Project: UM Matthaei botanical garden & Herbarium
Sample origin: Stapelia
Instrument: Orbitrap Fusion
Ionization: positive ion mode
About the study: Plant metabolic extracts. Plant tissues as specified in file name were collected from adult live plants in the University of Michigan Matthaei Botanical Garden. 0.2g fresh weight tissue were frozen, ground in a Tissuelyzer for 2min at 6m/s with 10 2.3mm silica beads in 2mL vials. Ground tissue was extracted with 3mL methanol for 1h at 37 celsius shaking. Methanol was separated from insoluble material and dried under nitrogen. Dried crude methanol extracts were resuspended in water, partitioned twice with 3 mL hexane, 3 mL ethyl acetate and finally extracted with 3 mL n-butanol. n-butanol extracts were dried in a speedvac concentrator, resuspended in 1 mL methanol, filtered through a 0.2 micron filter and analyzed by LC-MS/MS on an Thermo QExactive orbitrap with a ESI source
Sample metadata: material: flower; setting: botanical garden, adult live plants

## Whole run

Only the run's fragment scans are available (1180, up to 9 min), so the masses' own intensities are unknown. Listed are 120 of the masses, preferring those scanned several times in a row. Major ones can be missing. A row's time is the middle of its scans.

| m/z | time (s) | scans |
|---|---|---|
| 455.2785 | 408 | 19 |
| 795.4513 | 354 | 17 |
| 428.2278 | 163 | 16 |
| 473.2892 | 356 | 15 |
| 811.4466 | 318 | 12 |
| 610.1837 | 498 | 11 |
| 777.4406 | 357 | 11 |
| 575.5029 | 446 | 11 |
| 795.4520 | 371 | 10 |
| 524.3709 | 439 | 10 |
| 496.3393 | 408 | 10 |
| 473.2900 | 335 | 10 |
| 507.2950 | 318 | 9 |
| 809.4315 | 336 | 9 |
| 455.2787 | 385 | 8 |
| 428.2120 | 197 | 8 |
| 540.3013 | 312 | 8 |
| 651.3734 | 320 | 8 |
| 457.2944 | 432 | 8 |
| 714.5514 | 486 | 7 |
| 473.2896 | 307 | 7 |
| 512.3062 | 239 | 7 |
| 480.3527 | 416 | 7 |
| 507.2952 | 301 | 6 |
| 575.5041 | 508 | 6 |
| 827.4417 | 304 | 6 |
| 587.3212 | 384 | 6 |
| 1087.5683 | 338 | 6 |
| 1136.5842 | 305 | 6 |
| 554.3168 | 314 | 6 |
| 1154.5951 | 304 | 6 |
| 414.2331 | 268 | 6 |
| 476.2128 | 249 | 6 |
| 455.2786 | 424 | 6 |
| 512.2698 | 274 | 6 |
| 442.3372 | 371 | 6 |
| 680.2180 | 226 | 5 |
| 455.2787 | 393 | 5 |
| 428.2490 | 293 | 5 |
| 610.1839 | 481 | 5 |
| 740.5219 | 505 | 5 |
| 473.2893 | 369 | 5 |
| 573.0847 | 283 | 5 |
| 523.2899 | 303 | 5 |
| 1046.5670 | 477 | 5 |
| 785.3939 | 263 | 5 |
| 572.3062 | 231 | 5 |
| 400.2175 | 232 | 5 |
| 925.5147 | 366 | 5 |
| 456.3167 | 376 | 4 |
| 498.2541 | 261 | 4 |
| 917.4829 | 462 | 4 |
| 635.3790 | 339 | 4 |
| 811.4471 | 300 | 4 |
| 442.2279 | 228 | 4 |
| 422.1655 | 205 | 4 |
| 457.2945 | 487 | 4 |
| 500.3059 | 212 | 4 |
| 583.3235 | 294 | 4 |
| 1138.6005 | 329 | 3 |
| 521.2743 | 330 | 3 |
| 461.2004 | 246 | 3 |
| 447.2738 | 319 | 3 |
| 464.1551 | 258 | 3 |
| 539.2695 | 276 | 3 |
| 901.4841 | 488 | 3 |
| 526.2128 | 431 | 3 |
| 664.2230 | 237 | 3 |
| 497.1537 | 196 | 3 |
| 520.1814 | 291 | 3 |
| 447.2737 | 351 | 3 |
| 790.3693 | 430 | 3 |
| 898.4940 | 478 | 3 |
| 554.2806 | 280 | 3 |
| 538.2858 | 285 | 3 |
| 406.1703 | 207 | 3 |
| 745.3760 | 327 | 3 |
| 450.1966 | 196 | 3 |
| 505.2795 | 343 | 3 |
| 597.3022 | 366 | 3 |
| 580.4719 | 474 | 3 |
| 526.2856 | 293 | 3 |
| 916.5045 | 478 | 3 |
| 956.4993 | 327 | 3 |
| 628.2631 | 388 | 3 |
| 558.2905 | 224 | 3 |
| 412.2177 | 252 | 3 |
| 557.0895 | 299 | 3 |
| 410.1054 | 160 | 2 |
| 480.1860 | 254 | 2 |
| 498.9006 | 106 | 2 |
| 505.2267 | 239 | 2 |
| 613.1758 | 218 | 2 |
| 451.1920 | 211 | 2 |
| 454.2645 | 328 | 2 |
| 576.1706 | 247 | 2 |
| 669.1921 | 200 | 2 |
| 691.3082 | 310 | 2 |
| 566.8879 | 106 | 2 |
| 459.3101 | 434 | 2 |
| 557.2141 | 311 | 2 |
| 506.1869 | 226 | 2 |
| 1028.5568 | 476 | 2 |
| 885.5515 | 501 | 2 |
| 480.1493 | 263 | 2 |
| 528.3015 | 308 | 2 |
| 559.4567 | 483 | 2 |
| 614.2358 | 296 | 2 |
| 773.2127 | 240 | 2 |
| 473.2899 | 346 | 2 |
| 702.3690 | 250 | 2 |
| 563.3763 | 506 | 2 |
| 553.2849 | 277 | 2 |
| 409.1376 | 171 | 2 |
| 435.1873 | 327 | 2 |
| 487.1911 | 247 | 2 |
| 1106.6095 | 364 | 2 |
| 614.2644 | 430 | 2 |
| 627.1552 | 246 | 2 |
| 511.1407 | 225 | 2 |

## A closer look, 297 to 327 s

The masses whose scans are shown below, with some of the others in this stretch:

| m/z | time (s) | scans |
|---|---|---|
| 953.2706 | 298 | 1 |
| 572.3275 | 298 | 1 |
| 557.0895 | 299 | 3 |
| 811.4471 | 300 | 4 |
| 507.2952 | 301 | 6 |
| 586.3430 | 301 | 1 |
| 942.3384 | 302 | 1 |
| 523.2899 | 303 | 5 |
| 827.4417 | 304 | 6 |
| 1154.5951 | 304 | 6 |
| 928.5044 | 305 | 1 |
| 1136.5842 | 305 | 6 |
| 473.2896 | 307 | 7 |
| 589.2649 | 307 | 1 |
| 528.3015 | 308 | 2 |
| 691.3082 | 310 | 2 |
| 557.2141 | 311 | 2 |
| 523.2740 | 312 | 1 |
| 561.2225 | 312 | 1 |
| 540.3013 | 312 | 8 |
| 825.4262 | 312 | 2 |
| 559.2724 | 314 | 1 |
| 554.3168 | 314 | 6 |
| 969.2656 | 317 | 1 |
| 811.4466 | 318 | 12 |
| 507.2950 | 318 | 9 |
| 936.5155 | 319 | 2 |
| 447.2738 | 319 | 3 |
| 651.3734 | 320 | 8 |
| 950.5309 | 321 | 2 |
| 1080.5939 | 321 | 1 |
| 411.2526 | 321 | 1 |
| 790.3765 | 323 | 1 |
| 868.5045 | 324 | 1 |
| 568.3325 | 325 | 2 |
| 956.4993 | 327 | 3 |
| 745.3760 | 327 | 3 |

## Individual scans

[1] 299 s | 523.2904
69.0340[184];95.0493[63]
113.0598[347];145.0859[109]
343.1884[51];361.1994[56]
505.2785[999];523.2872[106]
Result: C28H43O9+; most likely C28H42O9 as [M+H]+. No structure assigned.
Annotated peaks:
  m/z 69.0340 C4H5O+
  m/z 95.0493 C6H7O+
  m/z 113.0598 C6H9O2+
  m/z 145.0859 C7H13O3+
  m/z 505.2785 C28H41O8+ (H2O lost)
  m/z 523.2872 C28H43O9+ (precursor)

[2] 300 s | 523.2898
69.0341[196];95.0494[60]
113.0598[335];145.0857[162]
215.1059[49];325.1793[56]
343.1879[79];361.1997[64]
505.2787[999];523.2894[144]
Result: C28H43O9+; most likely C28H42O9 as [M+H]+. No structure assigned.
Annotated peaks:
  m/z 69.0341 C4H5O+
  m/z 95.0494 C6H7O+
  m/z 113.0598 C6H9O2+
  m/z 145.0857 C7H13O3+
  m/z 215.1059 C14H15O2+
  m/z 361.1997 C21H29O5+
  m/z 505.2787 C28H41O8+ (H2O lost)
  m/z 523.2894 C28H43O9+ (precursor)

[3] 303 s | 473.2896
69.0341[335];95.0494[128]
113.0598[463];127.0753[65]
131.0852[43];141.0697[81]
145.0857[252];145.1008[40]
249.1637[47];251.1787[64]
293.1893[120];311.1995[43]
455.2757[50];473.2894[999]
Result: Ion formula C28H41O6+; adduct and structure open. Class: Steroids and steroid derivatives.
Annotated peaks:
  m/z 69.0341 C4H5O+
  m/z 95.0494 C6H7O+
  m/z 113.0598 C6H9O2+
  m/z 127.0753 C7H11O2+
  m/z 131.0852 C10H11+
  m/z 141.0697 C11H9+
  m/z 145.0857 C7H13O3+
  m/z 145.1008 C11H13+
  m/z 249.1637 C19H21+
  m/z 251.1787 C19H23+
  m/z 293.1893 C21H25O+
  m/z 311.1995 C21H27O2+
  m/z 473.2894 C28H41O6+ (precursor)

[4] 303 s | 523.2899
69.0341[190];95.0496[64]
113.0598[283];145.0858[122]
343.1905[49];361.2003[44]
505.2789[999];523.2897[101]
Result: C28H43O9+; most likely C28H42O9 as [M+H]+. No structure assigned.
Annotated peaks:
  m/z 69.0341 C4H5O+
  m/z 95.0496 C6H7O+
  m/z 113.0598 C6H9O2+
  m/z 145.0858 C7H13O3+
  m/z 343.1905 C21H27O4+
  m/z 361.2003 C21H29O5+
  m/z 505.2789 C28H41O8+ (H2O lost)
  m/z 523.2897 C28H43O9+ (precursor)

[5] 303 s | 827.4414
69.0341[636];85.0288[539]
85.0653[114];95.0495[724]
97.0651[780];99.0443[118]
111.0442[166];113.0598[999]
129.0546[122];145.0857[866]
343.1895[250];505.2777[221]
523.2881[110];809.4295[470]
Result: C42H67O16+; most likely C42H66O16 as [M+H]+. No structure assigned. Class: Steroids and steroid derivatives.
Annotated peaks:
  m/z 69.0341 C4H5O+
  m/z 85.0288 C4H5O2+
  m/z 85.0653 C5H9O+
  m/z 95.0495 C6H7O+
  m/z 97.0651 C6H9O+
  m/z 99.0443 C5H7O2+
  m/z 111.0442 C6H7O2+
  m/z 113.0598 C6H9O2+
  m/z 129.0546 C6H9O3+
  m/z 145.0857 C7H13O3+
  m/z 343.1895 C21H27O4+
  m/z 505.2777 C28H41O8+
  m/z 523.2881 C28H43O9+
  m/z 809.4295 C42H65O15+ (H2O lost)

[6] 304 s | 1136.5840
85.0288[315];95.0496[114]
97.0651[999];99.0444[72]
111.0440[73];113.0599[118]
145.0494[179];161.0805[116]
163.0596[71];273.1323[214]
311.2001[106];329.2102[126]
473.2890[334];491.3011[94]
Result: C54H90NO24+; most likely C54H86O24 as [M+NH4]+. No structure assigned. Class: Steroids and steroid derivatives.
Chance of each structure for C54H86O24 [M+NH4]+:
  CCC(C)C(=O)OC1C2C3(C)CCC(OC4CC(OC)C(OC5OC(C)C(OC6OC(CO)C(OC7OC(CO)C(O)C(O)C7O)C(O)C6O)C(OC)C5O)C(C)O4)CC3CCC23OC32CCC(C(C)=O)C2(C)C1OC(C)=O: 11%
  none of these: 89%
Annotated peaks:
  m/z 85.0288 C4H5O2+
  m/z 95.0496 C6H7O+
  m/z 97.0651 C6H9O+
  m/z 99.0444 C5H7O2+
  m/z 111.0440 C6H7O2+
  m/z 113.0599 C6H9O2+
  m/z 145.0494 C6H9O4+
  m/z 161.0805 C7H13O4+
  m/z 163.0596 C6H11O5+
  m/z 273.1323 C13H21O6+
  m/z 311.2001 C21H27O2+
  m/z 329.2102 C21H29O3+
  m/z 473.2890 C28H41O6+
  m/z 491.3011 C28H43O7+

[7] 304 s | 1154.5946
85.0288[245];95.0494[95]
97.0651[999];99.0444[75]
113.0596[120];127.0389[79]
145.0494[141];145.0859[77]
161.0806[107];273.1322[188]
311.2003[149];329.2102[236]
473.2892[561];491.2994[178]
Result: C54H92NO25+; most likely C54H88O25 as [M+NH4]+. No structure assigned.
Annotated peaks:
  m/z 85.0288 C4H5O2+
  m/z 95.0494 C6H7O+
  m/z 97.0651 C6H9O+
  m/z 99.0444 C5H7O2+
  m/z 113.0596 C6H9O2+
  m/z 127.0389 C6H7O3+
  m/z 145.0494 C6H9O4+
  m/z 145.0859 C7H13O3+
  m/z 161.0806 C7H13O4+
  m/z 273.1322 C13H21O6+
  m/z 311.2003 C21H27O2+
  m/z 329.2102 C21H29O3+
  m/z 473.2892 C28H41O6+
  m/z 491.2994 C28H43O7+

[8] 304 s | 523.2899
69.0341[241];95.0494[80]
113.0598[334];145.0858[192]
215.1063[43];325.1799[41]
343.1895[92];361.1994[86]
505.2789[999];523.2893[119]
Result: C28H43O9+; most likely C28H42O9 as [M+H]+. No structure assigned.
Annotated peaks:
  m/z 69.0341 C4H5O+
  m/z 95.0494 C6H7O+
  m/z 113.0598 C6H9O2+
  m/z 145.0858 C7H13O3+
  m/z 215.1063 C14H15O2+
  m/z 343.1895 C21H27O4+
  m/z 505.2789 C28H41O8+ (H2O lost)
  m/z 523.2893 C28H43O9+ (precursor)

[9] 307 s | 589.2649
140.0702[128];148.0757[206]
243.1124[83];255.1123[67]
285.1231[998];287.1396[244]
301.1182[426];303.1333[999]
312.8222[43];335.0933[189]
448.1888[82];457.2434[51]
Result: C32H37N4O7+; most likely C32H36N4O7 as [M+H]+. No structure assigned.
Annotated peaks:
  m/z 140.0702 C7H10NO2+
  m/z 148.0757 C9H10NO+
  m/z 243.1124 C14H15N2O2+
  m/z 255.1123 C15H15N2O2+
  m/z 285.1231 C16H17N2O3+
  m/z 287.1396 C16H19N2O3+
  m/z 301.1182 C16H17N2O4+
  m/z 303.1333 C16H19N2O4+
  m/z 335.0933 C20H15O5+
  m/z 457.2434 C24H33N4O5+

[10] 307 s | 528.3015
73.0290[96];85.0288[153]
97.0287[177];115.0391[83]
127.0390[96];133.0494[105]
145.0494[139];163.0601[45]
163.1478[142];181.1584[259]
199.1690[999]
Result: C23H46NO12+; most likely C23H42O12 as [M+NH4]+. No structure assigned.
Annotated peaks:
  m/z 73.0290 C3H5O2+
  m/z 85.0288 C4H5O2+
  m/z 97.0287 C5H5O2+
  m/z 115.0391 C5H7O3+
  m/z 127.0390 C6H7O3+
  m/z 133.0494 C5H9O4+
  m/z 145.0494 C6H9O4+
  m/z 163.0601 C6H11O5+
  m/z 163.1478 C12H19+
  m/z 181.1584 C12H21O+
  m/z 199.1690 C12H23O2+

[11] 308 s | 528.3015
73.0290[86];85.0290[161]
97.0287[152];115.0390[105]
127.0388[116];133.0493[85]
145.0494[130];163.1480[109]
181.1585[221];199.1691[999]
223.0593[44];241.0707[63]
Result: C23H46NO12+; most likely C23H42O12 as [M+NH4]+. No structure assigned.
Annotated peaks:
  m/z 73.0290 C3H5O2+
  m/z 85.0290 C4H5O2+
  m/z 97.0287 C5H5O2+
  m/z 115.0390 C5H7O3+
  m/z 127.0388 C6H7O3+
  m/z 133.0493 C5H9O4+
  m/z 145.0494 C6H9O4+
  m/z 163.1480 C12H19+
  m/z 181.1585 C12H21O+
  m/z 199.1691 C12H23O2+
  m/z 223.0593 C11H11O5+
  m/z 241.0707 C11H13O6+

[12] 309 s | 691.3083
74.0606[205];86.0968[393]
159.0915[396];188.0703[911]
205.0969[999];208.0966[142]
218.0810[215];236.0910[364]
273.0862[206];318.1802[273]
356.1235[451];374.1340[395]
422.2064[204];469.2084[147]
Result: C35H43N6O9+; most likely C35H42N6O9 as [M+H]+. No structure assigned.
Annotated peaks:
  m/z 74.0606 C3H8NO+
  m/z 86.0968 C5H12N+
  m/z 159.0915 C10H11N2+
  m/z 188.0703 C11H10NO2+
  m/z 205.0969 C11H13N2O2+
  m/z 208.0966 C11H14NO3+
  m/z 218.0810 C12H12NO3+
  m/z 236.0910 C12H14NO4+
  m/z 356.1235 C18H18N3O5+
  m/z 374.1340 C18H20N3O6+
  m/z 469.2084 C24H29N4O6+

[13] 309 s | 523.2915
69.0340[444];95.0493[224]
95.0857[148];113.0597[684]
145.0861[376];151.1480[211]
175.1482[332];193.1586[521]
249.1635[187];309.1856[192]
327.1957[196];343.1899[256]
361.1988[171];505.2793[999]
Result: C28H43O9+; most likely C28H42O9 as [M+H]+. No structure assigned. Class: Steroids and steroid derivatives.
Annotated peaks:
  m/z 69.0340 C4H5O+
  m/z 95.0493 C6H7O+
  m/z 95.0857 C7H11+
  m/z 113.0597 C6H9O2+
  m/z 145.0861 C7H13O3+
  m/z 151.1480 C11H19+
  m/z 175.1482 C13H19+
  m/z 193.1586 C13H21O+
  m/z 249.1635 C19H21+
  m/z 327.1957 C21H27O3+
  m/z 343.1899 C21H27O4+
  m/z 505.2793 C28H41O8+ (H2O lost)

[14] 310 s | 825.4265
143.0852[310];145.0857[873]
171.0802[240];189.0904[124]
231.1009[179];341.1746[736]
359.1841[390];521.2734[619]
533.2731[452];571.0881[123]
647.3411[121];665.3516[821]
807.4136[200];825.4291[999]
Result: Tentative composition C42H65O16+.
Annotated peaks:
  m/z 143.0852 C11H11+
  m/z 145.0857 C7H13O3+
  m/z 171.0802 C12H11O+
  m/z 189.0904 C12H13O2+
  m/z 231.1009 C14H15O3+
  m/z 341.1746 C21H25O4+
  m/z 359.1841 C21H27O5+
  m/z 521.2734 C28H41O9+
  m/z 533.2731 C29H41O9+
  m/z 647.3411 C35H51O11+
  m/z 665.3516 C35H53O12+
  m/z 807.4136 C42H63O15+ (H2O lost)
  m/z 825.4291 C42H65O16+ (precursor)

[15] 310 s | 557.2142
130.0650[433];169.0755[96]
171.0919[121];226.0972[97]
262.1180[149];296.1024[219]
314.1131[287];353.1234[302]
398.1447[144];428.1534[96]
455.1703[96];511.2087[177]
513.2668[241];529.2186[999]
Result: Mass differences fit CO to 529.2186, CH2O2 to 511.2087. By mass alone: 171.0919 C11H11N2+, 130.0650 C9H8N+. Ranked ion formulas (unconfirmed): C29H29N6O6+ 0.39. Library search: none.

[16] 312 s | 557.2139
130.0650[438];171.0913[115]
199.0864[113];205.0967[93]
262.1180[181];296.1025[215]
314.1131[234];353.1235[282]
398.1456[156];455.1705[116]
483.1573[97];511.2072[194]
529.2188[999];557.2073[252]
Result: Mass differences fit CO to 529.2188, CH2O2 to 511.2072. By mass alone: 171.0913 C11H11N2+, 130.0650 C9H8N+. Ranked ion formulas (unconfirmed): C29H29N6O6+ 0.23. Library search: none.

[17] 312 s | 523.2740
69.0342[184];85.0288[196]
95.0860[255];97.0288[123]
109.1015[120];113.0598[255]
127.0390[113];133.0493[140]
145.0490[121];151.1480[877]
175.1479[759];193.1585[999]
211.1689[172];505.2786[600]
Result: Tentative composition C24H43O12+.
Annotated peaks:
  m/z 69.0342 C4H5O+
  m/z 85.0288 C4H5O2+
  m/z 95.0860 C7H11+
  m/z 97.0288 C5H5O2+
  m/z 109.1015 C8H13+
  m/z 113.0598 C6H9O2+
  m/z 127.0390 C6H7O3+
  m/z 133.0493 C5H9O4+
  m/z 145.0490 C6H9O4+
  m/z 151.1480 C11H19+
  m/z 175.1479 C13H19+
  m/z 193.1585 C13H21O+
  m/z 211.1689 C13H23O2+

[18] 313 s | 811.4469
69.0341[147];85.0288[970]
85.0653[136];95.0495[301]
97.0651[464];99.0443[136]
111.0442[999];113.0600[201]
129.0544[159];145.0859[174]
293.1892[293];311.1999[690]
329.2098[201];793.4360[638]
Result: C42H67O15+; most likely C42H66O15 as [M+H]+. No structure assigned.
Annotated peaks:
  m/z 69.0341 C4H5O+
  m/z 85.0288 C4H5O2+
  m/z 85.0653 C5H9O+
  m/z 95.0495 C6H7O+
  m/z 97.0651 C6H9O+
  m/z 99.0443 C5H7O2+
  m/z 111.0442 C6H7O2+
  m/z 113.0600 C6H9O2+
  m/z 129.0544 C6H9O3+
  m/z 145.0859 C7H13O3+
  m/z 293.1892 C21H25O+
  m/z 311.1999 C21H27O2+
  m/z 329.2098 C21H29O3+
  m/z 793.4360 C42H65O14+ (H2O lost)

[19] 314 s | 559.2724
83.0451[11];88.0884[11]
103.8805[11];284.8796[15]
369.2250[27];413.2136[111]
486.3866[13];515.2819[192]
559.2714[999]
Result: Mass differences fit CO2 to 515.2819, C6H10O4 to 413.2136. Ranked ion formulas (unconfirmed): C25H44NaO12+ 0.22. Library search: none.

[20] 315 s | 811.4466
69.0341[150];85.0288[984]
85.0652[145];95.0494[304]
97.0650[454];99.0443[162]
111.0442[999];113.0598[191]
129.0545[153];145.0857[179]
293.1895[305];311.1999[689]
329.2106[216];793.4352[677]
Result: C42H67O15+; most likely C42H66O15 as [M+H]+. No structure assigned.
Annotated peaks:
  m/z 69.0341 C4H5O+
  m/z 85.0288 C4H5O2+
  m/z 85.0652 C5H9O+
  m/z 95.0494 C6H7O+
  m/z 97.0650 C6H9O+
  m/z 99.0443 C5H7O2+
  m/z 111.0442 C6H7O2+
  m/z 113.0598 C6H9O2+
  m/z 129.0545 C6H9O3+
  m/z 145.0857 C7H13O3+
  m/z 293.1895 C21H25O+
  m/z 311.1999 C21H27O2+
  m/z 329.2106 C21H29O3+
  m/z 793.4352 C42H65O14+ (H2O lost)

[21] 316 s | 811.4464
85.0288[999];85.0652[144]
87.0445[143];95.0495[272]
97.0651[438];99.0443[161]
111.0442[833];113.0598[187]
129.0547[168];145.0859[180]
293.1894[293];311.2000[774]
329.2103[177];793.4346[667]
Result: C42H67O15+; most likely C42H66O15 as [M+H]+. No structure assigned.
Annotated peaks:
  m/z 85.0288 C4H5O2+
  m/z 85.0652 C5H9O+
  m/z 87.0445 C4H7O2+
  m/z 95.0495 C6H7O+
  m/z 97.0651 C6H9O+
  m/z 99.0443 C5H7O2+
  m/z 111.0442 C6H7O2+
  m/z 113.0598 C6H9O2+
  m/z 129.0547 C6H9O3+
  m/z 145.0859 C7H13O3+
  m/z 293.1894 C21H25O+
  m/z 311.2000 C21H27O2+
  m/z 329.2103 C21H29O3+
  m/z 793.4346 C42H65O14+ (H2O lost)

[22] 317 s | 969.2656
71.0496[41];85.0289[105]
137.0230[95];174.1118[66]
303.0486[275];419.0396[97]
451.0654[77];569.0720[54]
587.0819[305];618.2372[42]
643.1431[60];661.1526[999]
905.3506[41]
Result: Tentative composition C44H50NaO23+. This ion alone may not settle the call.
Annotated peaks:
  m/z 71.0496 C4H7O+
  m/z 85.0289 C4H5O2+
  m/z 137.0230 C7H5O3+
  m/z 303.0486 C13H12NaO7+
  m/z 569.0720 C28H18NaO12+

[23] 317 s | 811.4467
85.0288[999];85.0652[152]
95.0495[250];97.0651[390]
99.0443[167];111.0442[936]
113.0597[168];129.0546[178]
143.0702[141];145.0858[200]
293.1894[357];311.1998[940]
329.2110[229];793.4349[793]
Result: C42H67O15+; most likely C42H66O15 as [M+H]+. No structure assigned.
Annotated peaks:
  m/z 85.0288 C4H5O2+
  m/z 85.0652 C5H9O+
  m/z 95.0495 C6H7O+
  m/z 97.0651 C6H9O+
  m/z 99.0443 C5H7O2+
  m/z 111.0442 C6H7O2+
  m/z 113.0597 C6H9O2+
  m/z 129.0546 C6H9O3+
  m/z 143.0702 C7H11O3+
  m/z 145.0858 C7H13O3+
  m/z 293.1894 C21H25O+
  m/z 311.1998 C21H27O2+
  m/z 329.2110 C21H29O3+
  m/z 793.4349 C42H65O14+ (H2O lost)

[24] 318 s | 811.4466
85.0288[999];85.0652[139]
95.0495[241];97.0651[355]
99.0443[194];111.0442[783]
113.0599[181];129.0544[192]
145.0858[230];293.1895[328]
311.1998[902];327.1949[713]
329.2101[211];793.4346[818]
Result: C42H67O15+; most likely C42H66O15 as [M+H]+. No structure assigned.
Annotated peaks:
  m/z 85.0288 C4H5O2+
  m/z 85.0652 C5H9O+
  m/z 95.0495 C6H7O+
  m/z 97.0651 C6H9O+
  m/z 99.0443 C5H7O2+
  m/z 111.0442 C6H7O2+
  m/z 113.0599 C6H9O2+
  m/z 129.0544 C6H9O3+
  m/z 145.0858 C7H13O3+
  m/z 293.1895 C21H25O+
  m/z 311.1998 C21H27O2+
  m/z 327.1949 C21H27O3+
  m/z 329.2101 C21H29O3+
  m/z 793.4346 C42H65O14+ (H2O lost)

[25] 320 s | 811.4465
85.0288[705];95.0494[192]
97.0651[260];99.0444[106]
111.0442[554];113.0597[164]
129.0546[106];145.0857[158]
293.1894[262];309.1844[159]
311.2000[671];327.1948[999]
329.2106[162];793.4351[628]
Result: C42H67O15+; most likely C42H66O15 as [M+H]+. No structure assigned. Class: Steroids and steroid derivatives.
Annotated peaks:
  m/z 85.0288 C4H5O2+
  m/z 95.0494 C6H7O+
  m/z 97.0651 C6H9O+
  m/z 99.0444 C5H7O2+
  m/z 111.0442 C6H7O2+
  m/z 113.0597 C6H9O2+
  m/z 129.0546 C6H9O3+
  m/z 145.0857 C7H13O3+
  m/z 293.1894 C21H25O+
  m/z 309.1844 C21H25O2+
  m/z 311.2000 C21H27O2+
  m/z 327.1948 C21H27O3+
  m/z 329.2106 C21H29O3+
  m/z 793.4351 C42H65O14+ (H2O lost)

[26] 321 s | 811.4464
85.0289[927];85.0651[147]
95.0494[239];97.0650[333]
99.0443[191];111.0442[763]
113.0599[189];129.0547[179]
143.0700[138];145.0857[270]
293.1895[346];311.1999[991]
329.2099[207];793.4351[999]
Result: C42H67O15+; most likely C42H66O15 as [M+H]+. No structure assigned.
Annotated peaks:
  m/z 85.0289 C4H5O2+
  m/z 85.0651 C5H9O+
  m/z 95.0494 C6H7O+
  m/z 97.0650 C6H9O+
  m/z 99.0443 C5H7O2+
  m/z 111.0442 C6H7O2+
  m/z 113.0599 C6H9O2+
  m/z 129.0547 C6H9O3+
  m/z 143.0700 C7H11O3+
  m/z 145.0857 C7H13O3+
  m/z 293.1895 C21H25O+
  m/z 311.1999 C21H27O2+
  m/z 329.2099 C21H29O3+
  m/z 793.4351 C42H65O14+ (H2O lost)

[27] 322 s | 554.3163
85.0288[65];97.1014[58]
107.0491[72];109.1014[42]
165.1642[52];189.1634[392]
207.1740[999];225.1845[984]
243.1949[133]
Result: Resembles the [M+NH4]+ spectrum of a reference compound (CC(C=CC1(O)C(C)CC(=O)CC1(C)C)OC1OC(COC2OCC(O)C(O)C2O)C(O)C(O)C1O, m/z 538.2858); the precursor differs by +CH4. Likely C25H44O12, observed as [M+NH4]+. The scaffold is a hypothesis.
Annotated peaks:
  m/z 85.0288 C4H5O2+
  m/z 97.1014 C7H13+
  m/z 109.1014 C8H13+
  m/z 165.1642 C12H21+
  m/z 189.1634 C14H21+
  m/z 207.1740 C14H23O+
  m/z 225.1845 C14H25O2+

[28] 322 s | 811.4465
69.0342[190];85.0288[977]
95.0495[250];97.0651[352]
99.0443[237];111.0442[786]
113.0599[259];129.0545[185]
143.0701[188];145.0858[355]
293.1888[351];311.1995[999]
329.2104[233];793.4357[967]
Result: C42H67O15+; most likely C42H66O15 as [M+H]+. No structure assigned.
Annotated peaks:
  m/z 69.0342 C4H5O+
  m/z 85.0288 C4H5O2+
  m/z 95.0495 C6H7O+
  m/z 97.0651 C6H9O+
  m/z 99.0443 C5H7O2+
  m/z 111.0442 C6H7O2+
  m/z 113.0599 C6H9O2+
  m/z 129.0545 C6H9O3+
  m/z 143.0701 C7H11O3+
  m/z 145.0858 C7H13O3+
  m/z 293.1888 C21H25O+
  m/z 311.1995 C21H27O2+
  m/z 329.2104 C21H29O3+
  m/z 793.4357 C42H65O14+ (H2O lost)

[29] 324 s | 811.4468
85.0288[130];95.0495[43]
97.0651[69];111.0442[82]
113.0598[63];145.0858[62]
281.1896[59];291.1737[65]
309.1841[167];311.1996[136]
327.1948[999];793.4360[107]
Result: C42H67O15+; most likely C42H66O15 as [M+H]+. No structure assigned.
Annotated peaks:
  m/z 85.0288 C4H5O2+
  m/z 95.0495 C6H7O+
  m/z 97.0651 C6H9O+
  m/z 111.0442 C6H7O2+
  m/z 113.0598 C6H9O2+
  m/z 145.0858 C7H13O3+
  m/z 281.1896 C20H25O+
  m/z 291.1737 C21H23O+
  m/z 309.1841 C21H25O2+
  m/z 311.1996 C21H27O2+
  m/z 327.1948 C21H27O3+
  m/z 793.4360 C42H65O14+ (H2O lost)

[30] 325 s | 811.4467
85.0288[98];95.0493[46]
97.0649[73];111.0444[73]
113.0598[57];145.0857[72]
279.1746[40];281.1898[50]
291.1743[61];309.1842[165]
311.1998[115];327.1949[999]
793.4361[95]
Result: C42H67O15+; most likely C42H66O15 as [M+H]+. No structure assigned.
Annotated peaks:
  m/z 85.0288 C4H5O2+
  m/z 95.0493 C6H7O+
  m/z 97.0649 C6H9O+
  m/z 111.0444 C6H7O2+
  m/z 113.0598 C6H9O2+
  m/z 145.0857 C7H13O3+
  m/z 279.1746 C20H23O+
  m/z 281.1898 C20H25O+
  m/z 291.1743 C21H23O+
  m/z 309.1842 C21H25O2+
  m/z 311.1998 C21H27O2+
  m/z 327.1949 C21H27O3+
  m/z 793.4361 C42H65O14+ (H2O lost)

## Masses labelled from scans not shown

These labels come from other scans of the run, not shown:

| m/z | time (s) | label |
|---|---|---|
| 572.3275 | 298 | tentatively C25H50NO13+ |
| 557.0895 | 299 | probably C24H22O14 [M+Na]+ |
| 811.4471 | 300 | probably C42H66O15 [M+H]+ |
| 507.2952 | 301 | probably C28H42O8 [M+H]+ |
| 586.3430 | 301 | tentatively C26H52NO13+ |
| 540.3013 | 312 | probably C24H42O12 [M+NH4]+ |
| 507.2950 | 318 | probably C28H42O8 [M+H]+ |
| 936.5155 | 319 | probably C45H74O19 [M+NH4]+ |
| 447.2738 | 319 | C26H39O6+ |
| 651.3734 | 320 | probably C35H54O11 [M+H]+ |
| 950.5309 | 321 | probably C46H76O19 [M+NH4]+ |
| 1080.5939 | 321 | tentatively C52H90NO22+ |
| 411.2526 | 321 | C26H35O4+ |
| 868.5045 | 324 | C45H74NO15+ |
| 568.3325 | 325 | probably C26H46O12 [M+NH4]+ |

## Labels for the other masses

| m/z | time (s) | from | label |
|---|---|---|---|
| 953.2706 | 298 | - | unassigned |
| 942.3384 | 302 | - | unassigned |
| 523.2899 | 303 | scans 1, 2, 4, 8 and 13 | probably C28H42O9 [M+H]+ |
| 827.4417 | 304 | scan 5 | probably C42H66O16 [M+H]+ |
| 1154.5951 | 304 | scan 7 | probably C54H88O25 [M+NH4]+ |
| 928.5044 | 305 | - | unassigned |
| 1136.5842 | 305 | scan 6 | probably C54H86O24 [M+NH4]+ |
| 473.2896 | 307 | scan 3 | C28H41O6+ |
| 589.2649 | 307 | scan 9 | probably C32H36N4O7 [M+H]+ |
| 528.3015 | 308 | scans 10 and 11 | probably C23H42O12 [M+NH4]+ |
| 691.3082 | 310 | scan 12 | probably C35H42N6O9 [M+H]+ |
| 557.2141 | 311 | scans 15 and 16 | unassigned |
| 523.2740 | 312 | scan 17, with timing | probably [M+H]+ of the molecule that gives 540.3013 (C24H42O12) |
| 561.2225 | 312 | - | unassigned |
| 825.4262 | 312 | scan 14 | tentatively C42H65O16+ |
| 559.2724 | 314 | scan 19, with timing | probably [M+Na]+ of the molecule that gives 554.3168 (C25H44O12) |
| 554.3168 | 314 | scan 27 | probably C25H44O12 [M+NH4]+ |
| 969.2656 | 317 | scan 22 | tentatively C44H50NaO23+ |
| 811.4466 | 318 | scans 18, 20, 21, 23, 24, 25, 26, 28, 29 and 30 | probably C42H66O15 [M+H]+ |
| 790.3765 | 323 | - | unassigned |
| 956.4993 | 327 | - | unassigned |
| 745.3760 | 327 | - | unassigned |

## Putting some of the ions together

- At 312 s, 2 masses probably come from one molecule, C24H42O12: 540.3013 [M+NH4]+ and 523.2740 [M+H]+.
- At 314 s, 2 masses probably come from one molecule, C25H44O12: 554.3168 [M+NH4]+ and 559.2724 [M+Na]+.